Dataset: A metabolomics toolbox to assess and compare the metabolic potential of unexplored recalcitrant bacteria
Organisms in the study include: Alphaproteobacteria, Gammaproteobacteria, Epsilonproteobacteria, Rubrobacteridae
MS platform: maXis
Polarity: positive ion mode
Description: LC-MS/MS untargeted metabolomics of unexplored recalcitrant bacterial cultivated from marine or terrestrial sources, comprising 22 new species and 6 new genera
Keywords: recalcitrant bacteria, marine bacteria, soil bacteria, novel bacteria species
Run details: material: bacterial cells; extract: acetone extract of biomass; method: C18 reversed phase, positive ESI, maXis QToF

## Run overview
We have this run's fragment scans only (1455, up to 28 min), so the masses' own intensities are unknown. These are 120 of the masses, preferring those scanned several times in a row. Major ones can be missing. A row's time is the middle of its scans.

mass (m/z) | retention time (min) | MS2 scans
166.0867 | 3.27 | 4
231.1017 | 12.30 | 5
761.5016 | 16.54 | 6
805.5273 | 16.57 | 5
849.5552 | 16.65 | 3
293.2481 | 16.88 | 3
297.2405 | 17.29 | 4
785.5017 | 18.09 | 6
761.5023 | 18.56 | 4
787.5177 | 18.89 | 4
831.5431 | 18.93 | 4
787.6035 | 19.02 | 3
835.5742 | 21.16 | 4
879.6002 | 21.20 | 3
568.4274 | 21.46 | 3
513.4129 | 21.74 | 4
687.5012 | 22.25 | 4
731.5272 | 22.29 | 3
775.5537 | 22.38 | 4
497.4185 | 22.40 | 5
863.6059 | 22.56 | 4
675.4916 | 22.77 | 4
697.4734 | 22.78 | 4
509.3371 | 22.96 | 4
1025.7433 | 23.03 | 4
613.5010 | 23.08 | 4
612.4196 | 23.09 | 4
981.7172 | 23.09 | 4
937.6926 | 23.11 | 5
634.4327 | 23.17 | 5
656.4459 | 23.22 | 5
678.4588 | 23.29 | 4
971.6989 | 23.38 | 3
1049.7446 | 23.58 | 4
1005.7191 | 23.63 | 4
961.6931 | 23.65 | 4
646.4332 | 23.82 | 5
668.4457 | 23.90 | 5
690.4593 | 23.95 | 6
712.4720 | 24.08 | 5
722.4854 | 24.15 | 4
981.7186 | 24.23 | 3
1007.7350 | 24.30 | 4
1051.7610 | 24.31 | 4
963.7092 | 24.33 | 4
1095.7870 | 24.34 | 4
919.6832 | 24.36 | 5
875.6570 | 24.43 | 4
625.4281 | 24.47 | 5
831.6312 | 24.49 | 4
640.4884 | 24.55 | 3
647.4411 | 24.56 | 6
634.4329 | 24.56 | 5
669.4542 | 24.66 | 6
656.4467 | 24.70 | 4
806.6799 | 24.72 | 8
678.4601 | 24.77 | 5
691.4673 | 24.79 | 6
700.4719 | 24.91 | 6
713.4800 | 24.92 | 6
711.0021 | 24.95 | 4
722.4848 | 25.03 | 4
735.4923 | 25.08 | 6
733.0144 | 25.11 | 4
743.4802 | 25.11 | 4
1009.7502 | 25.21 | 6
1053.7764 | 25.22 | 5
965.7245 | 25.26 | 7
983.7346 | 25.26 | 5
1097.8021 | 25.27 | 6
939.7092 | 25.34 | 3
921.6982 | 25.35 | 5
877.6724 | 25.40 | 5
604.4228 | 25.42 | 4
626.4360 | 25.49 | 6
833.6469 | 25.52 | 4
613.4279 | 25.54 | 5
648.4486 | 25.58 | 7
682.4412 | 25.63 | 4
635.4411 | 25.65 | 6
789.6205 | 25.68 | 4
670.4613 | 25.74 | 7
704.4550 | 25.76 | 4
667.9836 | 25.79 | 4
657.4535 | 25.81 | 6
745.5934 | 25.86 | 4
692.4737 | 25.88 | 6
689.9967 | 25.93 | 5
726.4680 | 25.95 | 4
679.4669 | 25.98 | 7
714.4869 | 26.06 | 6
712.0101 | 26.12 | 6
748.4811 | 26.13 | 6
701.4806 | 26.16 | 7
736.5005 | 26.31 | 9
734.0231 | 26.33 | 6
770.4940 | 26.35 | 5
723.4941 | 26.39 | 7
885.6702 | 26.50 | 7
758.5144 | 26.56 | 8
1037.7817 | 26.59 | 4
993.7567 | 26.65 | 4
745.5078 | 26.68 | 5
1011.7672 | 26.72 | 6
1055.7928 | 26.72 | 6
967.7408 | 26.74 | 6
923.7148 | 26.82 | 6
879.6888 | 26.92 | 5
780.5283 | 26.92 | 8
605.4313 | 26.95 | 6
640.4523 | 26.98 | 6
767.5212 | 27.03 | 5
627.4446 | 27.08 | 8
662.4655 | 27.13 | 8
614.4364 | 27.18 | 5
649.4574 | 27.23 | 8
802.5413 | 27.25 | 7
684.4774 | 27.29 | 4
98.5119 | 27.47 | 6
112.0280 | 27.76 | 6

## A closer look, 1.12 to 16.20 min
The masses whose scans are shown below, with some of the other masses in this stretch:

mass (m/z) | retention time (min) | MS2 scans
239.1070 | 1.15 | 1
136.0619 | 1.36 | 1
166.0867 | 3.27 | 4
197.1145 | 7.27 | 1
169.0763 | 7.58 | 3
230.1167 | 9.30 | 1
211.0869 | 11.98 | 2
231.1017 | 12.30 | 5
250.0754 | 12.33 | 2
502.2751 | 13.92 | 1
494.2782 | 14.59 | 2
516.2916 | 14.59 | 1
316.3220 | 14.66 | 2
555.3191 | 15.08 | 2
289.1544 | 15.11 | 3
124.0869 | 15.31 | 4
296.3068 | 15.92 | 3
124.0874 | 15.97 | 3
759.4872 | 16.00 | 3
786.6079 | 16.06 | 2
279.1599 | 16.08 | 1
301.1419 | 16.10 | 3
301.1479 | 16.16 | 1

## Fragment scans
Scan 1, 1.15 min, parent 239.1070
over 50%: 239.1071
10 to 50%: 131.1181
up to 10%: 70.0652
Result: Likely 4-(2-Hydroxyethyl)-1-piperazineethanesulfonic acid, O=S(=O)(O)CCN1CCN(CCO)CC1 (C8H18N2O4S, [M+H]+). Likely class: Diazinanes. A better scan would help confirm this.
Ranked candidates for C8H18N2O4S [M+H]+: 0.77 4-(2-Hydroxyethyl)-1-piperazineethanesulfonic acid, O=S(=O)(O)CCN1CCN(CCO)CC1; 0.23 none of these
Assigned peaks: m/z 239.1071 C8H19N2O4S+ (precursor); m/z 131.1181 C6H15N2O+ (piece *N1CCN(CCO)CC1); m/z 70.0652 C4H8N+

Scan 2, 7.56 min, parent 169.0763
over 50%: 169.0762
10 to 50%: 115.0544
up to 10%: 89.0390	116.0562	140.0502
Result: C11H9N2+; most likely C11H8N2 as [M+H]+. No structure assigned.
Ranked candidates for C11H8N2 [M+H]+: 0.06 Norharman, c1ccc2c(c1)[nH]c1cnccc12; 0.05 Carboline, c1ccc2c(c1)[nH]c1ncccc12; 0.89 none of these
Assigned peaks: m/z 169.0762 C11H9N2+ (precursor); m/z 140.0502 C10H6N+ (CH3N lost); m/z 115.0544 C9H7+ (C2H2N2 lost); m/z 89.0390 C7H5+ (C4H4N2 lost)

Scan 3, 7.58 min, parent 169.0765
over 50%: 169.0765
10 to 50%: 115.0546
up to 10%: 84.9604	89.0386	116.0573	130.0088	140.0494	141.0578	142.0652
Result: Tentatively Norharman, c1ccc2c(c1)[nH]c1cnccc12 (C11H8N2, [M+H]+).
Ranked candidates for C11H8N2 [M+H]+: 0.59 Norharman, c1ccc2c(c1)[nH]c1cnccc12; 0.05 5-Carboline, c1ccc2c(c1)[nH]c1ccncc12; 0.36 none of these
Assigned peaks: m/z 169.0765 C11H9N2+ (precursor); m/z 142.0652 C10H8N+ (HCN lost); m/z 140.0494 C10H6N+ (CH3N lost); m/z 115.0546 C9H7+ (C2H2N2 lost); m/z 89.0386 C7H5+ (C4H4N2 lost)

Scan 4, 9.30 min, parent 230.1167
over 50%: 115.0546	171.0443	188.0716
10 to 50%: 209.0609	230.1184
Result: C14H16NO2+; most likely C14H15NO2 as [M+H]+. No structure assigned.
Assigned peaks: m/z 230.1184 C14H16NO2+ (precursor); m/z 188.0716 C11H10NO2+ (C3H6 lost); m/z 171.0443 C11H7O2+ (C3H9N lost); m/z 115.0546 C9H7+

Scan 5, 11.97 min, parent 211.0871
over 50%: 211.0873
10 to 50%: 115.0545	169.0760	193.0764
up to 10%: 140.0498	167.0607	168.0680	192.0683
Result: Tentatively 1-acetyl beta carboline, CC(=O)c1nccc2c1[nH]c1ccccc12 or a related isomer (C13H10N2O, [M+H]+).
Ranked candidates for C13H10N2O [M+H]+: 0.48 1-acetyl beta carboline, CC(=O)c1nccc2c1[nH]c1ccccc12; 0.06 1-(1H-perimidin-2-yl)ethanone, CC(=O)C1=Nc2cccc3cccc(c23)N1; 0.03 1-(9H-pyrido[3,4-b]indol-4-yl)ethanone, CC(=O)c1cncc2[nH]c3ccccc3c12; 0.43 none of these
Assigned peaks: m/z 211.0873 C13H11N2O+ (precursor); m/z 193.0764 C13H9N2+ (H2O lost); m/z 169.0760 C11H9N2+ (C2H2O lost); m/z 167.0607 C11H7N2+ (C2H4O lost); m/z 140.0498 C10H6N+ (C3H5NO lost); m/z 115.0545 C9H7+ (C4H4N2O lost)

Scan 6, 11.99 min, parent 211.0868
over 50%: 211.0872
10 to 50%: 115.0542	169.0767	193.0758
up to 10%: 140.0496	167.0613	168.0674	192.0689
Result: Tentatively 1-acetyl beta carboline, CC(=O)c1nccc2c1[nH]c1ccccc12 or a related isomer (C13H10N2O, [M+H]+).
Ranked candidates for C13H10N2O [M+H]+: 0.48 1-acetyl beta carboline, CC(=O)c1nccc2c1[nH]c1ccccc12; 0.06 1-(1H-perimidin-2-yl)ethanone, CC(=O)C1=Nc2cccc3cccc(c23)N1; 0.03 1-(9H-pyrido[3,4-b]indol-4-yl)ethanone, CC(=O)c1cncc2[nH]c3ccccc3c12; 0.43 none of these
Assigned peaks: m/z 211.0872 C13H11N2O+ (precursor); m/z 193.0758 C13H9N2+ (H2O lost); m/z 169.0767 C11H9N2+ (C2H2O lost); m/z 167.0613 C11H7N2+ (C2H4O lost); m/z 140.0496 C10H6N+ (C3H5NO lost); m/z 115.0542 C9H7+ (C4H4N2O lost)

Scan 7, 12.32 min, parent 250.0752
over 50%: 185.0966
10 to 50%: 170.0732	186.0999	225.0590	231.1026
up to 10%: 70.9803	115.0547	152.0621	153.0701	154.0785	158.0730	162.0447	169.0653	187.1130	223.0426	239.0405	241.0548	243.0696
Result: Probably not a sample metabolite as such: calcium adduct ion, CaC11H16NO3+.

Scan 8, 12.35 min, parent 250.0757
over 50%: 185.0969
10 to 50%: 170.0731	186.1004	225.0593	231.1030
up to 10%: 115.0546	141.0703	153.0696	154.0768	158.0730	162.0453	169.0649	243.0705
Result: Probably not a sample metabolite as such: calcium adduct ion, CaC11H16NO3+.

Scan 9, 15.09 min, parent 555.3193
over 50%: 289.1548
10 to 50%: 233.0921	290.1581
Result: The ion is C24H54NaO8P2+. Likely class: Organic phosphoric acids and derivatives.

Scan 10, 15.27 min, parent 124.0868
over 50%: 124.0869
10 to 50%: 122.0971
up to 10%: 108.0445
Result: Ion formula probably C6H10N3+. A better scan would help confirm this.

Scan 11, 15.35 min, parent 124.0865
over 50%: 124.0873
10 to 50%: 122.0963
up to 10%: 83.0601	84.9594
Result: Ion formula probably C6H10N3+.

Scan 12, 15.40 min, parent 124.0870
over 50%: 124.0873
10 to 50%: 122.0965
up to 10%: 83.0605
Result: Ion formula probably C6H10N3+. A better scan would help confirm this.

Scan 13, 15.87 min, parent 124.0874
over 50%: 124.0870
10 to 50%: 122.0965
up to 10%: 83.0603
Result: Ion formula probably C6H10N3+. A better scan would help confirm this.

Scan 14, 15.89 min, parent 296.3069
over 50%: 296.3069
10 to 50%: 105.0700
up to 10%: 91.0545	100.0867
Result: The ion is C18H38N3+.
Ranked candidates for C18H37N3 [M+H]+: 0.11 1-methyl-3-tetradecylimidazolidin-2-imine, CCCCCCCCCCCCCCN1CCN(C)C1=N; 0.89 none of these
Assigned peaks: m/z 296.3069 C18H38N3+ (precursor); m/z 105.0700 C8H9+; m/z 100.0867 C4H10N3+; m/z 91.0545 C7H7+

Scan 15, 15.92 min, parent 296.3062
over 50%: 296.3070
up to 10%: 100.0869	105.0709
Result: Ion formula probably C18H38N3+. A better scan would help confirm this.
Assigned peaks: m/z 296.3070 C18H38N3+ (precursor); m/z 105.0709 C8H9+; m/z 100.0869 C4H10N3+

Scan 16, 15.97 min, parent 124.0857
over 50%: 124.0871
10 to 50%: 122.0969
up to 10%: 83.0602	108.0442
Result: Ion formula probably C6H10N3+.

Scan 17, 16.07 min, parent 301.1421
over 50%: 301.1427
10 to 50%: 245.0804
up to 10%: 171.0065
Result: C16H22NaO4+; most likely C16H22O4 as [M+Na]+. No structure assigned.
Ranked candidates for C16H22O4 [M+Na]+: 0.18 Dibutyl phthalate, CCCCOC(=O)c1ccccc1C(=O)OCCCC; 0.06 Diisobutyl phthalate, CC(C)COC(=O)c1ccccc1C(=O)OCC(C)C; 0.76 none of these
Assigned peaks: m/z 301.1427 C16H22NaO4+ (precursor); m/z 245.0804 C12H14NaO4+ (C4H8 lost)

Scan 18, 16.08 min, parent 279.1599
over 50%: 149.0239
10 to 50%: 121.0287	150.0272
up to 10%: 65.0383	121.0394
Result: Elutes with scan 17, and together they fit one molecule, C16H22O4, as [M+Na]+ there and [M+H]+ here. Tentatively Dibutyl phthalate, CCCCOC(=O)c1ccccc1C(=O)OCCCC or a related isomer (C16H22O4, [M+H]+).
Assigned peaks: m/z 149.0239 C8H5O3+; m/z 121.0287 C7H5O2+; m/z 65.0383 C5H5+

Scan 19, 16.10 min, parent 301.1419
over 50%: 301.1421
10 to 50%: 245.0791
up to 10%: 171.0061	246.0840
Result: Elutes with scan 18, and the two masses fit one molecule, C16H22O4, as [M+H]+ there and [M+Na]+ here. [M+Na]+ of C16H22O4; probably Dibutyl phthalate, CCCCOC(=O)c1ccccc1C(=O)OCCCC or a near isomer.
Assigned peaks: m/z 301.1421 C16H22NaO4+ (precursor); m/z 245.0791 C12H14NaO4+ (C4H8 lost)

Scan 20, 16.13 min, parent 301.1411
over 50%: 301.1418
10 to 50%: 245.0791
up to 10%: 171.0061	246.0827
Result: Comes out with scan 18, and the two masses fit one molecule, C16H22O4, as [M+H]+ there and [M+Na]+ here. [M+Na]+ of C16H22O4; probably Dibutyl phthalate, CCCCOC(=O)c1ccccc1C(=O)OCCCC or a near isomer.
Assigned peaks: m/z 301.1418 C16H22NaO4+ (precursor); m/z 245.0791 C12H14NaO4+ (C4H8 lost)

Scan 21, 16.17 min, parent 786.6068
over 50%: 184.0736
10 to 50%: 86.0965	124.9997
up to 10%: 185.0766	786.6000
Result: PC 36:2, C44H84NO8P, [M+H]+; phosphatidylcholine by its class-specific fragments.
Assigned peaks: m/z 786.6000 C44H85NO8P+ (precursor); m/z 124.9997 C2H6O4P+; m/z 86.0965 C5H12N+

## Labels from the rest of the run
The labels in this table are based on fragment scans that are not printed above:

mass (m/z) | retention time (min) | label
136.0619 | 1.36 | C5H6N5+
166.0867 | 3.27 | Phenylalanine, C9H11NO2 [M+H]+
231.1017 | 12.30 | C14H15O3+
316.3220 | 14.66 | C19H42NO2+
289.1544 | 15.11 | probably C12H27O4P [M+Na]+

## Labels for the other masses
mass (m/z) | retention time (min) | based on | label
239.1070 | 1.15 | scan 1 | likely 4-(2-Hydroxyethyl)-1-piperazineethanesulfonic acid, C8H18N2O4S [M+H]+, usually a lab contaminant
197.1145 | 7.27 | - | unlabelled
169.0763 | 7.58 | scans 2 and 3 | tentatively Norharman, C11H8N2 [M+H]+
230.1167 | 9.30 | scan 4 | probably C14H15NO2 [M+H]+
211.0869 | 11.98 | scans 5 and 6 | tentatively 1-acetyl beta carboline or an isomer, C13H10N2O [M+H]+
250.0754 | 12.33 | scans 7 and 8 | probably a calcium adduct ion
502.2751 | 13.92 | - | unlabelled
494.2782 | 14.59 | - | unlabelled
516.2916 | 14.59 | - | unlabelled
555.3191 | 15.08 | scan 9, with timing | probably [2M+Na]+ of the molecule that gives 289.1544 (C12H27O4P)
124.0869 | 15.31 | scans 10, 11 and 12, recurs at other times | tentatively C6H10N3+ (perhaps background, or a peak's tail)
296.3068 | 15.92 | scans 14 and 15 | C18H38N3+
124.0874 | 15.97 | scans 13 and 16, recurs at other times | tentatively C6H10N3+ (perhaps background, or a peak's tail)
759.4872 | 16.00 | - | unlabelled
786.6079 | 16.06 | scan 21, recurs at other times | PC 36:2, C44H84NO8P [M+H]+ (perhaps background, or a peak's tail)
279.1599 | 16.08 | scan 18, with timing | probably [M+H]+ of the molecule that gives 301.1419 (likely Dibutyl phthalate or an isomer), usually a lab contaminant
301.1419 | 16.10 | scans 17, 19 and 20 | likely Dibutyl phthalate or an isomer, C16H22O4 [M+Na]+, usually a lab contaminant
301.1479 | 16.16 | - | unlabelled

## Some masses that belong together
- At 15.11 min, 2 masses probably come from one molecule, C12H27O4P: 289.1544 [M+Na]+ and 555.3191 [2M+Na]+.
- At 16.10 min, 2 masses probably come from one molecule, likely Dibutyl phthalate or an isomer (C16H22O4), usually a lab contaminant: 301.1419 [M+Na]+ and 279.1599 [M+H]+.